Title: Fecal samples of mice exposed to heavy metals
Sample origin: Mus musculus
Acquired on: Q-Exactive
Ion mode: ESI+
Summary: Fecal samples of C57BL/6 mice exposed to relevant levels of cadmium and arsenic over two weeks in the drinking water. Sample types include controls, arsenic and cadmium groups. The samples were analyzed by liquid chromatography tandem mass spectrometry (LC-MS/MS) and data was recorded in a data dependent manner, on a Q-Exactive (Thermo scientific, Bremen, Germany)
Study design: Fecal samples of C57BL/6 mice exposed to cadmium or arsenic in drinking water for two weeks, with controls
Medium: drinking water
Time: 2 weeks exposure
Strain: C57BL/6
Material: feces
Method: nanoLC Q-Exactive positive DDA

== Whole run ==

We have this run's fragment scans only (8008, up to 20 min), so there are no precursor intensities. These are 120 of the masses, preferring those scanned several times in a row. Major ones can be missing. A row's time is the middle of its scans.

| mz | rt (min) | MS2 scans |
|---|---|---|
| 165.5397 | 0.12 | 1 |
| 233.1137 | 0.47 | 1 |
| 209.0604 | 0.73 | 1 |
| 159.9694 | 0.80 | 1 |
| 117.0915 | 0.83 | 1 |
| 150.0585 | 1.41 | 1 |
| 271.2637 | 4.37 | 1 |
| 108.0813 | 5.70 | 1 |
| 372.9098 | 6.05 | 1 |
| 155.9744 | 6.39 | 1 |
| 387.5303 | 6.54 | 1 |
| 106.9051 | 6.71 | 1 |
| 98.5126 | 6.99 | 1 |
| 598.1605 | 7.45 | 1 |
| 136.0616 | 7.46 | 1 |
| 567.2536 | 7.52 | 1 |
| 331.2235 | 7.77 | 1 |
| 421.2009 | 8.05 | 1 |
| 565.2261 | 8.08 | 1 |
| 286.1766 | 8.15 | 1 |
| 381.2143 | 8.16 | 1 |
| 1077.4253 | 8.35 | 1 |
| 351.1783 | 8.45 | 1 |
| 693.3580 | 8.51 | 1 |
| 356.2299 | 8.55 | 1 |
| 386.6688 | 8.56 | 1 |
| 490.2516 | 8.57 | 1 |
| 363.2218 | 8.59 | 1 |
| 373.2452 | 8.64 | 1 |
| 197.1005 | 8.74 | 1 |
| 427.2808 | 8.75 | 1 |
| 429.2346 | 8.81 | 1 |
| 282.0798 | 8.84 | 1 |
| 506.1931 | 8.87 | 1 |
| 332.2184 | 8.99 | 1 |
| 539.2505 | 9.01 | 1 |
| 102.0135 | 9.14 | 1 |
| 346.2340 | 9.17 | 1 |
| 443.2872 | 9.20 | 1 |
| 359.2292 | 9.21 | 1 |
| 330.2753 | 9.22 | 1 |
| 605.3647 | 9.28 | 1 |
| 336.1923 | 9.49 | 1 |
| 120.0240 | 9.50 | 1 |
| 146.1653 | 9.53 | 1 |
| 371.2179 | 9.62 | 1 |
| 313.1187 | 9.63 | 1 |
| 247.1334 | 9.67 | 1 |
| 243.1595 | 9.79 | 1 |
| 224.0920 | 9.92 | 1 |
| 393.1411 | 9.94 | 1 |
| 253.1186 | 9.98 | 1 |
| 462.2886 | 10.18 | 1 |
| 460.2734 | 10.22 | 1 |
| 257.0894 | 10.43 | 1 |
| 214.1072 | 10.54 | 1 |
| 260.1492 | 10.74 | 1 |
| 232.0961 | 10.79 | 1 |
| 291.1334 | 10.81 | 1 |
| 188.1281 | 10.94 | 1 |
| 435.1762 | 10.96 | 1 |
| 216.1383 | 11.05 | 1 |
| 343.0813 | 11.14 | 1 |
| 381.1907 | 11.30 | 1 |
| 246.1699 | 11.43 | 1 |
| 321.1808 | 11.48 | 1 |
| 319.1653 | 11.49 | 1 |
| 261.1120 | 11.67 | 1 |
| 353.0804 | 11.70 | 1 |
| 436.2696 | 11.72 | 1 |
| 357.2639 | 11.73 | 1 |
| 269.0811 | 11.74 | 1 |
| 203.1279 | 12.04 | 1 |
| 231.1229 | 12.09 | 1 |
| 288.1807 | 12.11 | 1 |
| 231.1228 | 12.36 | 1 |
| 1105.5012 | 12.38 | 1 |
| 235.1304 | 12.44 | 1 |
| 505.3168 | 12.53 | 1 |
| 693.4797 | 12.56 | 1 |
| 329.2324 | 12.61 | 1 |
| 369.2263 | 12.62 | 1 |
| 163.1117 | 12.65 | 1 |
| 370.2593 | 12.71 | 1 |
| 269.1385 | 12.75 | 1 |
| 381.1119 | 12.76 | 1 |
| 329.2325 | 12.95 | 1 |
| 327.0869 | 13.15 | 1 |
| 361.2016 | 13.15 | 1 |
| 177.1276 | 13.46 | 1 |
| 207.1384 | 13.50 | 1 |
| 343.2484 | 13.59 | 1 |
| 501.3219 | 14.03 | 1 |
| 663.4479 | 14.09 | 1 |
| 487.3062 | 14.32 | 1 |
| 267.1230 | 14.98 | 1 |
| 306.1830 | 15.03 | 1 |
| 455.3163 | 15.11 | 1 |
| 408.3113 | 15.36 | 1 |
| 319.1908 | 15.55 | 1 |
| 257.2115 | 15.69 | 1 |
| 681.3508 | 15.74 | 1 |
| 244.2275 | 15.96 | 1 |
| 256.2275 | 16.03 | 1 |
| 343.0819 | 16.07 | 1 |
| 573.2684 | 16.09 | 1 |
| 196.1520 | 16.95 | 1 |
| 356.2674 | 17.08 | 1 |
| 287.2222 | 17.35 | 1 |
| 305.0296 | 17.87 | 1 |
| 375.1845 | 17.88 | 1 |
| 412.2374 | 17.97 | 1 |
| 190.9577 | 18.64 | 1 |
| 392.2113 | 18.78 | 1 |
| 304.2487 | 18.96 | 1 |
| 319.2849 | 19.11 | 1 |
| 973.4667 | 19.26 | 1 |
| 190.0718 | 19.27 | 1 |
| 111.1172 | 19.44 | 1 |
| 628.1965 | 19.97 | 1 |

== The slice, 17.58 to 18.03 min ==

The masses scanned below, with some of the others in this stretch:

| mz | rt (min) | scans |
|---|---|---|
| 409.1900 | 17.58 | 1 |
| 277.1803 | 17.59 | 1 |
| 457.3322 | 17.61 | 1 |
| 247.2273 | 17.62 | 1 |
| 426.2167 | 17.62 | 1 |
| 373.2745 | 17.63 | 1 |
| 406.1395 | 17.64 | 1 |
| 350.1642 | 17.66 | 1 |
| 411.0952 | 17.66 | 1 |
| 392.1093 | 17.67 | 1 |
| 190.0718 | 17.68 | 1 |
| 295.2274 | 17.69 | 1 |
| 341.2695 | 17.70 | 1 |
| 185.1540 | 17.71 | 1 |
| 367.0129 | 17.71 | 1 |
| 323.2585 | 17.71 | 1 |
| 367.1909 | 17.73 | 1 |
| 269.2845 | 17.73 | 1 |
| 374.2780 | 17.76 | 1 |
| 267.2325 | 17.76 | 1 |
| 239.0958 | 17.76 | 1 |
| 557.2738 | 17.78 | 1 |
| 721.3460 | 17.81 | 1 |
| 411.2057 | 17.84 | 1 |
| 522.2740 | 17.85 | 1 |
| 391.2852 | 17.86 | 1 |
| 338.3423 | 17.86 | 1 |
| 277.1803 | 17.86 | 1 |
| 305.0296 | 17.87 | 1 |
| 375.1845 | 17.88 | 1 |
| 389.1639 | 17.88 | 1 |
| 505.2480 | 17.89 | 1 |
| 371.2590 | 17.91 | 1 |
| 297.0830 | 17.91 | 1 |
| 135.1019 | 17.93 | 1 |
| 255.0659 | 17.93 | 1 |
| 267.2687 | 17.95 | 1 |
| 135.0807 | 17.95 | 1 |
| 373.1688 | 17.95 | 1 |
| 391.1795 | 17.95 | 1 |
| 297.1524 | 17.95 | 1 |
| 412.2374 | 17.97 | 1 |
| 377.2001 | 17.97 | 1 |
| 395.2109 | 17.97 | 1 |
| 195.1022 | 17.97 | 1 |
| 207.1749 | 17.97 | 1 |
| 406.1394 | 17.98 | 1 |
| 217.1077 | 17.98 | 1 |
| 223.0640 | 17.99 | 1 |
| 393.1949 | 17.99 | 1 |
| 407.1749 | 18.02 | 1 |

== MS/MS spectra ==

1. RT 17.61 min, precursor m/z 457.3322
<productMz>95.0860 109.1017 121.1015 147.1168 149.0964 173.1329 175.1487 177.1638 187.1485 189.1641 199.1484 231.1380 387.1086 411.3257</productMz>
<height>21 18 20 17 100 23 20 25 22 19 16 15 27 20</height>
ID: Likely formula C29H44O4 ([M+H]+, ion C29H45O4+). (p = 0.83).
Fragment ions: 95.0860 = C7H11+; 109.1017 = C8H13+; 121.1015 = C9H13+; 147.1168 = C11H15+; 149.0964 = C10H13O+; 173.1329 = C13H17+; 175.1487 = C13H19+; 177.1638 = C13H21+; 187.1485 = C14H19+; 189.1641 = C14H21+; 199.1484 = C15H19+; 231.1380 = C15H19O2+; 411.3257 = C28H43O2+ (CH2O2 lost)
Possible structures for C29H44O4 [M+H]+ (probability): CC1C(O)CCC2(C)C1CCC1(C)C2C(=O)C=C2C3CC(C)(C(=O)O)CCC3(C)CCC21C 0.10; 30-Norhederagenin, C=C1CCC2(C(=O)O)CCC3(C)C(=CCC4C5(C)CCC(O)C(C)(CO)C5CCC43C)C2C1 0.06; CC(C)=CCCC1=C2C(CC3(C)C2CC(O)C2C4(C)CCC(O)C(C)C4CCC23C)OC1=O 0.05; other 0.79

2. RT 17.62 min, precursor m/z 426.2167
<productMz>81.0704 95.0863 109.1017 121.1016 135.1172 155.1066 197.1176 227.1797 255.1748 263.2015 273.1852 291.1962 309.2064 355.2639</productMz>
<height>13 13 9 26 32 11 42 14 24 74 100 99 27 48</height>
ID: Small ions: 135.1172 C10H15+, 121.1016 C9H13+, 109.1017 C8H13+, 95.0863 C7H11+, 81.0704 C6H9+.

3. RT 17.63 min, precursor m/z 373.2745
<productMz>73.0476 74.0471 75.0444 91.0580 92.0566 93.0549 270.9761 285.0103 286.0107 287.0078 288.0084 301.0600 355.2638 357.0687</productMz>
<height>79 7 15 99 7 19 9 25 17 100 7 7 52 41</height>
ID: Tentative composition C24H37O3+. Some main peaks are unassigned, so the spectrum may be mixed.

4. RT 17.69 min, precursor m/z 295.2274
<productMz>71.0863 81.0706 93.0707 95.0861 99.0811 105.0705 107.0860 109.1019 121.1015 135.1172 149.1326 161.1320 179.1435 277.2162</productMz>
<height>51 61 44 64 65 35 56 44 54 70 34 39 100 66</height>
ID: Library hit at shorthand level: FA 18:3;O | C18H30O3 | [M+H]+.
Fragment ions: 71.0863 = C5H11+; 81.0706 = C6H9+; 93.0707 = C7H9+; 95.0861 = C7H11+; 99.0811 = C6H11O+; 105.0705 = C8H9+; 107.0860 = C8H11+; 109.1019 = C8H13+; 121.1015 = C9H13+; 135.1172 = C10H15+; 149.1326 = C11H17+; 179.1435 = C12H19O+

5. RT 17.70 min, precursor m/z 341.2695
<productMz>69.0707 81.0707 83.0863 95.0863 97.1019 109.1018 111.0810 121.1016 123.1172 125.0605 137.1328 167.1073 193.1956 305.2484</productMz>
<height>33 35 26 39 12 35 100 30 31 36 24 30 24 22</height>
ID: Likely formula C20H36O4 ([M+H]+, ion C20H37O4+). (p = 0.81).
Fragment ions: 69.0707 = C5H9+; 81.0707 = C6H9+; 83.0863 = C6H11+; 95.0863 = C7H11+; 97.1019 = C7H13+; 109.1018 = C8H13+; 111.0810 = C7H11O+; 121.1016 = C9H13+; 123.1172 = C9H15+; 125.0605 = C7H9O2+; 137.1328 = C10H17+; 167.1073 = C10H15O2+; 193.1956 = C14H25+; 305.2484 = C20H33O2+ (2 H2O lost)

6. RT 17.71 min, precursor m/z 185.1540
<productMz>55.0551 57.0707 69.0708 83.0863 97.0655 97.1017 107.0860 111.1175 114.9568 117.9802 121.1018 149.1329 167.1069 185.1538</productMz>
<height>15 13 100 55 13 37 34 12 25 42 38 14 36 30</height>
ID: Likely formula C11H20O2 ([M+H]+, ion C11H21O2+). (p = 0.92).
Fragment ions: 55.0551 = C4H7+; 57.0707 = C4H9+; 69.0708 = C5H9+; 83.0863 = C6H11+; 97.0655 = C6H9O+ (C5H12O lost); 97.1017 = C7H13+ (C4H8O2 lost); 107.0860 = C8H11+; 111.1175 = C8H15+ (C3H6O2 lost); 121.1018 = C9H13+; 149.1329 = C11H17+ (2 H2O lost); 185.1538 = precursor

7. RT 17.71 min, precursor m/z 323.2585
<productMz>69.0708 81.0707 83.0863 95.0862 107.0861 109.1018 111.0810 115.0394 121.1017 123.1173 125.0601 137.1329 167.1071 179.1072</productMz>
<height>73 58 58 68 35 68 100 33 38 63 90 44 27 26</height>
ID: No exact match. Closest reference: FA 18:1 ([M+H-H2O]+ 265.2526), shifted by +58.0055 (+C2H2O2). Ion formula C20H35O3+. The scaffold is a hypothesis.
Fragment ions: 69.0708 = C5H9+; 81.0707 = C6H9+; 83.0863 = C6H11+; 95.0862 = C7H11+; 107.0861 = C8H11+; 109.1018 = C8H13+; 111.0810 = C7H11O+; 115.0394 = C5H7O3+; 121.1017 = C9H13+; 123.1173 = C9H15+; 125.0601 = C7H9O2+; 137.1329 = C10H17+; 167.1071 = C10H15O2+; 179.1072 = C11H15O2+

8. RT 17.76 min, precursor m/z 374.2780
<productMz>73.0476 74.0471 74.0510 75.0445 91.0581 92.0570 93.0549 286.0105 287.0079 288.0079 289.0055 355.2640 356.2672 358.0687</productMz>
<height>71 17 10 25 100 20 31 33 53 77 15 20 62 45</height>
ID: Tentative composition C24H37O3+. What was isolated is the M+1 isotope of that ion.

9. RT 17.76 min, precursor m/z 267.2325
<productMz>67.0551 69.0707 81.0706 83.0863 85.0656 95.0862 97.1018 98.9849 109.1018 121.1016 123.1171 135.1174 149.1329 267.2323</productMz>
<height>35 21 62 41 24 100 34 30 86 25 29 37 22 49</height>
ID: Ion formula C17H31O2+; adduct and structure open. (p = 0.98).
Fragment ions: 67.0551 = C5H7+; 69.0707 = C5H9+; 81.0706 = C6H9+; 83.0863 = C6H11+; 85.0656 = C5H9O+; 95.0862 = C7H11+; 97.1018 = C7H13+; 109.1018 = C8H13+; 121.1016 = C9H13+; 123.1171 = C9H15+; 135.1174 = C10H15+; 149.1329 = C11H17+; 267.2323 = precursor

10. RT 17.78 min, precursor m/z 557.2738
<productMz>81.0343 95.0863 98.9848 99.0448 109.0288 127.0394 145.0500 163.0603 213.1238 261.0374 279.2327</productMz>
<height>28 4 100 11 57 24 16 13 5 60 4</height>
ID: Ranked ion formulas (unconfirmed): C24H46O12P+ 0.77; C29H42NaO9+ 0.09. If right, neutral C24H45O12P, [M+H]+. Assuming C24H46O12P+: fragment formulas: 279.2327 C18H31O2+, 261.0374 C6H14O9P+, 163.0603 C6H11O5+, 145.0500 C6H9O4+, 127.0394 C6H7O3+, 109.0288 C6H5O2+, 99.0448 C5H7O2+, 98.9848 H4O4P+, 95.0863 C7H11+, 81.0343 C5H5O+.

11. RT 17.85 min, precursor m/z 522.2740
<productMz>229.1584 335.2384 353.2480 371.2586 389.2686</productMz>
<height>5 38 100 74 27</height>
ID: Tentative composition C24H44NO9S+. Another ion of the same compound would help confirm this.

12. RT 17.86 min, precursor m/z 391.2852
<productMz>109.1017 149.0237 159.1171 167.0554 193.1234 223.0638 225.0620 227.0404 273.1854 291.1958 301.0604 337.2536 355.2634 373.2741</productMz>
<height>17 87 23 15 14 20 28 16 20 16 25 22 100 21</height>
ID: Ion formula C24H39O4+; adduct and structure open. (p = 0.99).
Fragment ions: 109.1017 = C8H13+; 149.0237 = C8H5O3+; 159.1171 = C12H15+; 193.1234 = C12H17O2+; 273.1854 = C18H25O2+; 291.1958 = C18H27O3+; 337.2536 = C24H33O+ (3 H2O lost); 355.2634 = C24H35O2+ (2 H2O lost); 373.2741 = C24H37O3+ (H2O lost)

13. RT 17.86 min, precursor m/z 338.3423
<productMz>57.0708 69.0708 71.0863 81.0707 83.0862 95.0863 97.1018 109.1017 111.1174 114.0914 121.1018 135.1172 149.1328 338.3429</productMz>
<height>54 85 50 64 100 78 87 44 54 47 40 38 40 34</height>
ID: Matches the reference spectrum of FA 22:1 amide: C22H43NO, ion [M+H]+.
Fragment ions: 57.0708 = C4H9+; 69.0708 = C5H9+; 71.0863 = C5H11+; 81.0707 = C6H9+; 83.0862 = C6H11+; 95.0863 = C7H11+; 97.1018 = C7H13+; 109.1017 = C8H13+; 111.1174 = C8H15+; 114.0914 = C6H12NO+; 121.1018 = C9H13+; 135.1172 = C10H15+; 149.1328 = C11H17+; 338.3429 = precursor

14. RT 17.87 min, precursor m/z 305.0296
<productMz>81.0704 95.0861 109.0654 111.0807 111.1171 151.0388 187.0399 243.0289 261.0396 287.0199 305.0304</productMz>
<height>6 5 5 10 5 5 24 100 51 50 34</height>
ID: Likely formula C14H8O8 ([M+H]+, ion C14H9O8+). (p = 0.88).
Fragment ions: 187.0399 = C11H7O3+; 243.0289 = C13H7O5+ (CH2O3 lost); 261.0396 = C13H9O6+ (CO2 lost); 305.0304 = precursor
Possible structures for C14H8O8 [M+H]+ (probability): naphthalene-1,4,5,8-tetracarboxylic acid, O=C(O)c1ccc(C(=O)O)c2c(C(=O)O)ccc(C(=O)O)c12 0.35; other 0.65

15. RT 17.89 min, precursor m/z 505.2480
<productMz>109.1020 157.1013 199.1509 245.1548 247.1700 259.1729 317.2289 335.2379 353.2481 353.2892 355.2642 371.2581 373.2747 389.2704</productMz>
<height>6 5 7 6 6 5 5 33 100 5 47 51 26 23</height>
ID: Likely formula C24H40O9S ([M+H]+, ion C24H41O9S+).

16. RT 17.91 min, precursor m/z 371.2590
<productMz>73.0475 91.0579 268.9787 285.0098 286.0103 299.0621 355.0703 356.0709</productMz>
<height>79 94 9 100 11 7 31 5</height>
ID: Likely siloxane background ion. Possibly formed in the source. (p = 0.95)

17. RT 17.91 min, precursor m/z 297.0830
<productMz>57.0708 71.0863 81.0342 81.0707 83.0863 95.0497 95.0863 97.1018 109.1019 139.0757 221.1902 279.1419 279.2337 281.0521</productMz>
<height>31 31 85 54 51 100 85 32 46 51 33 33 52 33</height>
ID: Small ions: 95.0863 C7H11+, 95.0497 C6H7O+, 83.0863 C6H11+, 81.0707 C6H9+, 81.0342 C5H5O+, 71.0863 C5H11+, 57.0708 C4H9+.

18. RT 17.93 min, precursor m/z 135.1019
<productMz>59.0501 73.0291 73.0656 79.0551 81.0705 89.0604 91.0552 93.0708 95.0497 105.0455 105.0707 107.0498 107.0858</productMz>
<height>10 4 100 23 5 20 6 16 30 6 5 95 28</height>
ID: Likely 2-(2-Ethoxyethoxy)ethanol, CCOCCOCCO (C6H14O3, [M+H]+).

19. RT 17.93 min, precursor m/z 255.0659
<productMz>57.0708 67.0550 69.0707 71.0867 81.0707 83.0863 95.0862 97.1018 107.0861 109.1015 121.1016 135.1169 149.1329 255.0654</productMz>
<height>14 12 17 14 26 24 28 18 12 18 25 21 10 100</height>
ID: Tentative composition C15H11O4+. The call may need more than this one scan.

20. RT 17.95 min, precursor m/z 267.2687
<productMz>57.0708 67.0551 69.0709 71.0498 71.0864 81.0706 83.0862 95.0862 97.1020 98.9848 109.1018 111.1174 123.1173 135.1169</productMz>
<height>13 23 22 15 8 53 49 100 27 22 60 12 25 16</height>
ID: Tentatively the lipid FOH 18:2 (C18H34O, [M+H]+). (p = 0.53).
Fragment ions: 57.0708 = C4H9+; 67.0551 = C5H7+; 69.0709 = C5H9+; 71.0498 = C4H7O+; 71.0864 = C5H11+; 81.0706 = C6H9+; 83.0862 = C6H11+; 95.0862 = C7H11+; 97.1020 = C7H13+; 109.1018 = C8H13+; 111.1174 = C8H15+; 123.1173 = C9H15+; 135.1169 = C10H15+

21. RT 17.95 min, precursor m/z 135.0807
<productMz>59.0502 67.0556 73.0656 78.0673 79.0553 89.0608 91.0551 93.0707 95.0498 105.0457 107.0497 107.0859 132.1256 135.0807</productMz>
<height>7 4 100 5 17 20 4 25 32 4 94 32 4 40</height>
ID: Ion formula C9H11O+; adduct and structure open. (p = 1.00).
Fragment ions: 59.0502 = C3H7O+ (C6H4 lost); 79.0553 = C6H7+ (C3H4O lost); 91.0551 = C7H7+ (C2H4O lost); 93.0707 = C7H9+ (C2H2O lost); 95.0498 = C6H7O+ (C3H4 lost); 107.0497 = C7H7O+ (C2H4 lost); 107.0859 = C8H11+ (CO lost); 135.0807 = precursor

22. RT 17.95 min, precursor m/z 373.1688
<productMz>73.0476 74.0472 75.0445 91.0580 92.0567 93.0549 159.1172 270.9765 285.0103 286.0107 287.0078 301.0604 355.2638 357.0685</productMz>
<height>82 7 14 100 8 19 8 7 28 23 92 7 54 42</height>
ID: Small ions: 159.1172 C12H15+, 93.0549 C3H9O3+, 75.0445 C3H7O2+.

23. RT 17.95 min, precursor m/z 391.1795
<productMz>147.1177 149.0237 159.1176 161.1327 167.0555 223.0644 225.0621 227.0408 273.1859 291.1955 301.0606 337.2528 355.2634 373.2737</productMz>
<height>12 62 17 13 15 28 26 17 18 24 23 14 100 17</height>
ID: Small ions: 161.1327 C12H17+, 159.1176 C12H15+, 147.1177 C11H15+.

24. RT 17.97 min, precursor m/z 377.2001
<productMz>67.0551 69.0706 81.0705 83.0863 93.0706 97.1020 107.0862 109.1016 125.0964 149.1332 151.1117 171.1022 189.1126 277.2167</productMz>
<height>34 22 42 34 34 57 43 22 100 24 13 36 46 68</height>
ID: Tentative composition C18H33O6S+. (p = 0.76).
Fragment ions: 67.0551 = C5H7+; 69.0706 = C5H9+; 81.0705 = C6H9+; 83.0863 = C6H11+; 93.0706 = C7H9+; 97.1020 = C7H13+; 107.0862 = C8H11+; 109.1016 = C8H13+; 125.0964 = C8H13O+; 149.1332 = C11H17+; 151.1117 = C10H15O+; 171.1022 = C9H15O3+; 189.1126 = C9H17O4+; 277.2167 = C18H29O2+

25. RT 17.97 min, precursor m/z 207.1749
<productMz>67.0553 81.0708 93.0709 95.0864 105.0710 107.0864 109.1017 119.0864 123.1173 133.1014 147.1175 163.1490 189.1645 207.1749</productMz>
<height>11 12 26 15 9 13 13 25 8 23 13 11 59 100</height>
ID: Ion formula C14H23O+; adduct and structure open. (p = 1.00).
Fragment ions: 67.0553 = C5H7+; 81.0708 = C6H9+; 93.0709 = C7H9+; 95.0864 = C7H11+; 105.0710 = C8H9+; 107.0864 = C8H11+; 109.1017 = C8H13+ (C6H10O lost); 119.0864 = C9H11+ (C5H12O lost); 123.1173 = C9H15+ (C5H8O lost); 133.1014 = C10H13+ (C4H10O lost); 147.1175 = C11H15+ (C3H8O lost); 163.1490 = C12H19+ (C2H4O lost); 189.1645 = C14H21+ (H2O lost); 207.1749 = precursor

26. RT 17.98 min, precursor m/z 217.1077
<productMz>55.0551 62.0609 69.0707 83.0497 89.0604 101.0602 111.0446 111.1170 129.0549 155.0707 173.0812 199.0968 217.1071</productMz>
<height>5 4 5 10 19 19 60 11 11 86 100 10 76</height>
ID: Tentatively Lactone G (AA-DEG), O=C1CCCCC(=O)OCCOCCO1 (C10H16O5, [M+H]+). (p = 0.61).
Fragment ions: 55.0551 = C4H7+; 69.0707 = C5H9+; 83.0497 = C5H7O+; 89.0604 = C4H9O2+; 101.0602 = C5H9O2+; 111.0446 = C6H7O2+; 111.1170 = C8H15+; 129.0549 = C6H9O3+ (C4H8O2 lost); 155.0707 = C8H11O3+ (C2H6O2 lost); 173.0812 = C8H13O4+ (C2H4O lost); 199.0968 = C10H15O4+ (H2O lost); 217.1071 = precursor
Possible structures for C10H16O5 [M+H]+ (probability): Lactone G (AA-DEG), O=C1CCCCC(=O)OCCOCCO1 0.61; other 0.39

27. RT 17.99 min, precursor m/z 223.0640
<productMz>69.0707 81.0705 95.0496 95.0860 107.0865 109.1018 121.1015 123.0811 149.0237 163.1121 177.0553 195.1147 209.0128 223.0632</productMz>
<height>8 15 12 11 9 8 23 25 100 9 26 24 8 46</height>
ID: Small ions: 107.0865 C8H11+, 95.0860 C7H11+, 95.0496 C6H7O+, 81.0705 C6H9+, 69.0707 C5H9+.

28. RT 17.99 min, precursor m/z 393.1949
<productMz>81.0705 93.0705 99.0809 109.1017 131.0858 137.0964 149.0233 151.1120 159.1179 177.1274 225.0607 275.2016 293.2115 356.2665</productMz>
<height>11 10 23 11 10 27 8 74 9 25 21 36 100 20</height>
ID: Small ions: 159.1179 C12H15+, 131.0858 C10H11+, 109.1017 C8H13+, 99.0809 C6H11O+, 93.0705 C7H9+, 81.0705 C6H9+.

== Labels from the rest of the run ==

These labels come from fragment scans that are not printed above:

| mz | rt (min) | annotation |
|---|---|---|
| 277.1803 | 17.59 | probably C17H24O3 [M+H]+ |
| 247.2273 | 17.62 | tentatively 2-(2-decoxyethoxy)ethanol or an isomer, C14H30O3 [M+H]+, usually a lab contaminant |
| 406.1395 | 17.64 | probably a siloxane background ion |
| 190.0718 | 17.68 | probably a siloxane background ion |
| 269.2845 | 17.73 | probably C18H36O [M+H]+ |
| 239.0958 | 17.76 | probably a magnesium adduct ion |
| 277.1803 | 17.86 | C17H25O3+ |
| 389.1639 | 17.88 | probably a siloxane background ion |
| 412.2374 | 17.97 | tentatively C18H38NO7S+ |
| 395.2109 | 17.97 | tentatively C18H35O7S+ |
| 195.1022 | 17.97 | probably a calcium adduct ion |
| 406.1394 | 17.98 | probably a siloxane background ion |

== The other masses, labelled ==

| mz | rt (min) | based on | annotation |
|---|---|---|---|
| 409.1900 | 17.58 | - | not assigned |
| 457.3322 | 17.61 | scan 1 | probably C29H44O4 [M+H]+ |
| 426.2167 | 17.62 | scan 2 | not assigned |
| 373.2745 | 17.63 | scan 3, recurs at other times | tentatively C24H37O3+ (the spectrum may be mixed) (perhaps background, or a peak's tail) |
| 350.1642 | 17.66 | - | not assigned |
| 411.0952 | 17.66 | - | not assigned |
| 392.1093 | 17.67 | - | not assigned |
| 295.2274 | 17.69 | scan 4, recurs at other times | putatively FA 18:3;O, C18H30O3 [M+H]+ (perhaps background, or a peak's tail) |
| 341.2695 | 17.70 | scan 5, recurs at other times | probably C20H36O4 [M+H]+ (perhaps background, or a peak's tail) |
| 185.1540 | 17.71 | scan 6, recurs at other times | probably C11H20O2 [M+H]+ (perhaps background, or a peak's tail) |
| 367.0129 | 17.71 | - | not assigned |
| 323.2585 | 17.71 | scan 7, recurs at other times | C20H35O3+ (perhaps background, or a peak's tail) |
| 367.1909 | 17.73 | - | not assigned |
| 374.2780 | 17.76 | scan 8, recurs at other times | perhaps an isotope peak of C24H37O3+ (perhaps background, or a peak's tail) |
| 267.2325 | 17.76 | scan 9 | C17H31O2+ |
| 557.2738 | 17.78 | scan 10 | not assigned |
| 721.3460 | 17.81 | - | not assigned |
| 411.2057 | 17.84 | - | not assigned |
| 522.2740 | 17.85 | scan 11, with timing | probably [M+NH4]+ of the molecule that gives 505.2480 (C24H40O9S) |
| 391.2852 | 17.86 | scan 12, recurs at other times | C24H39O4+ (perhaps background, or a peak's tail) |
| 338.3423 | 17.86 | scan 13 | putatively FA 22:1 amide, C22H43NO [M+H]+, usually a lab contaminant |
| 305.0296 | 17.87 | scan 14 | probably C14H8O8 [M+H]+ |
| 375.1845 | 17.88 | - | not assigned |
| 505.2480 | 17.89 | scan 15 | probably C24H40O9S [M+H]+ |
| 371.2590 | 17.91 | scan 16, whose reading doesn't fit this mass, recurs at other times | not assigned (perhaps background, or a peak's tail) |
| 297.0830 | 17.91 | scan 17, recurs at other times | not assigned (perhaps background, or a peak's tail) |
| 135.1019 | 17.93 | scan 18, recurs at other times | likely 2-(2-Ethoxyethoxy)ethanol, C6H14O3 [M+H]+, usually a lab contaminant (perhaps background, or a peak's tail) |
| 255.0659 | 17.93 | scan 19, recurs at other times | tentatively C15H11O4+ (perhaps background, or a peak's tail) |
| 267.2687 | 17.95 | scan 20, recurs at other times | tentatively FOH 18:2, C18H34O [M+H]+ (perhaps background, or a peak's tail) |
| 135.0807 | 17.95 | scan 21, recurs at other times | C9H11O+ (perhaps background, or a peak's tail) |
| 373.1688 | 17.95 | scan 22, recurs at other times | not assigned (perhaps background, or a peak's tail) |
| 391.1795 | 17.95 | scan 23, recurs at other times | not assigned (perhaps background, or a peak's tail) |
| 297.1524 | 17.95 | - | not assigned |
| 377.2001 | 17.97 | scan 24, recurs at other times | tentatively C18H33O6S+ (perhaps background, or a peak's tail) |
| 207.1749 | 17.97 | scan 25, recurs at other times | C14H23O+ (perhaps background, or a peak's tail) |
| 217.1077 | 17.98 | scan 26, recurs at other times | tentatively Lactone G (AA-DEG), C10H16O5 [M+H]+, usually a lab contaminant (perhaps background, or a peak's tail) |
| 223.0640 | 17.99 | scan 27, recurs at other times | not assigned (perhaps background, or a peak's tail) |
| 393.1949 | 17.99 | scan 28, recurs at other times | not assigned (perhaps background, or a peak's tail) |
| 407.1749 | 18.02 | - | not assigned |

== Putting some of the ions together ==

- At 17.89 min, 2 masses probably come from one molecule, C24H40O9S: 505.2480 [M+H]+ and 522.2740 [M+NH4]+.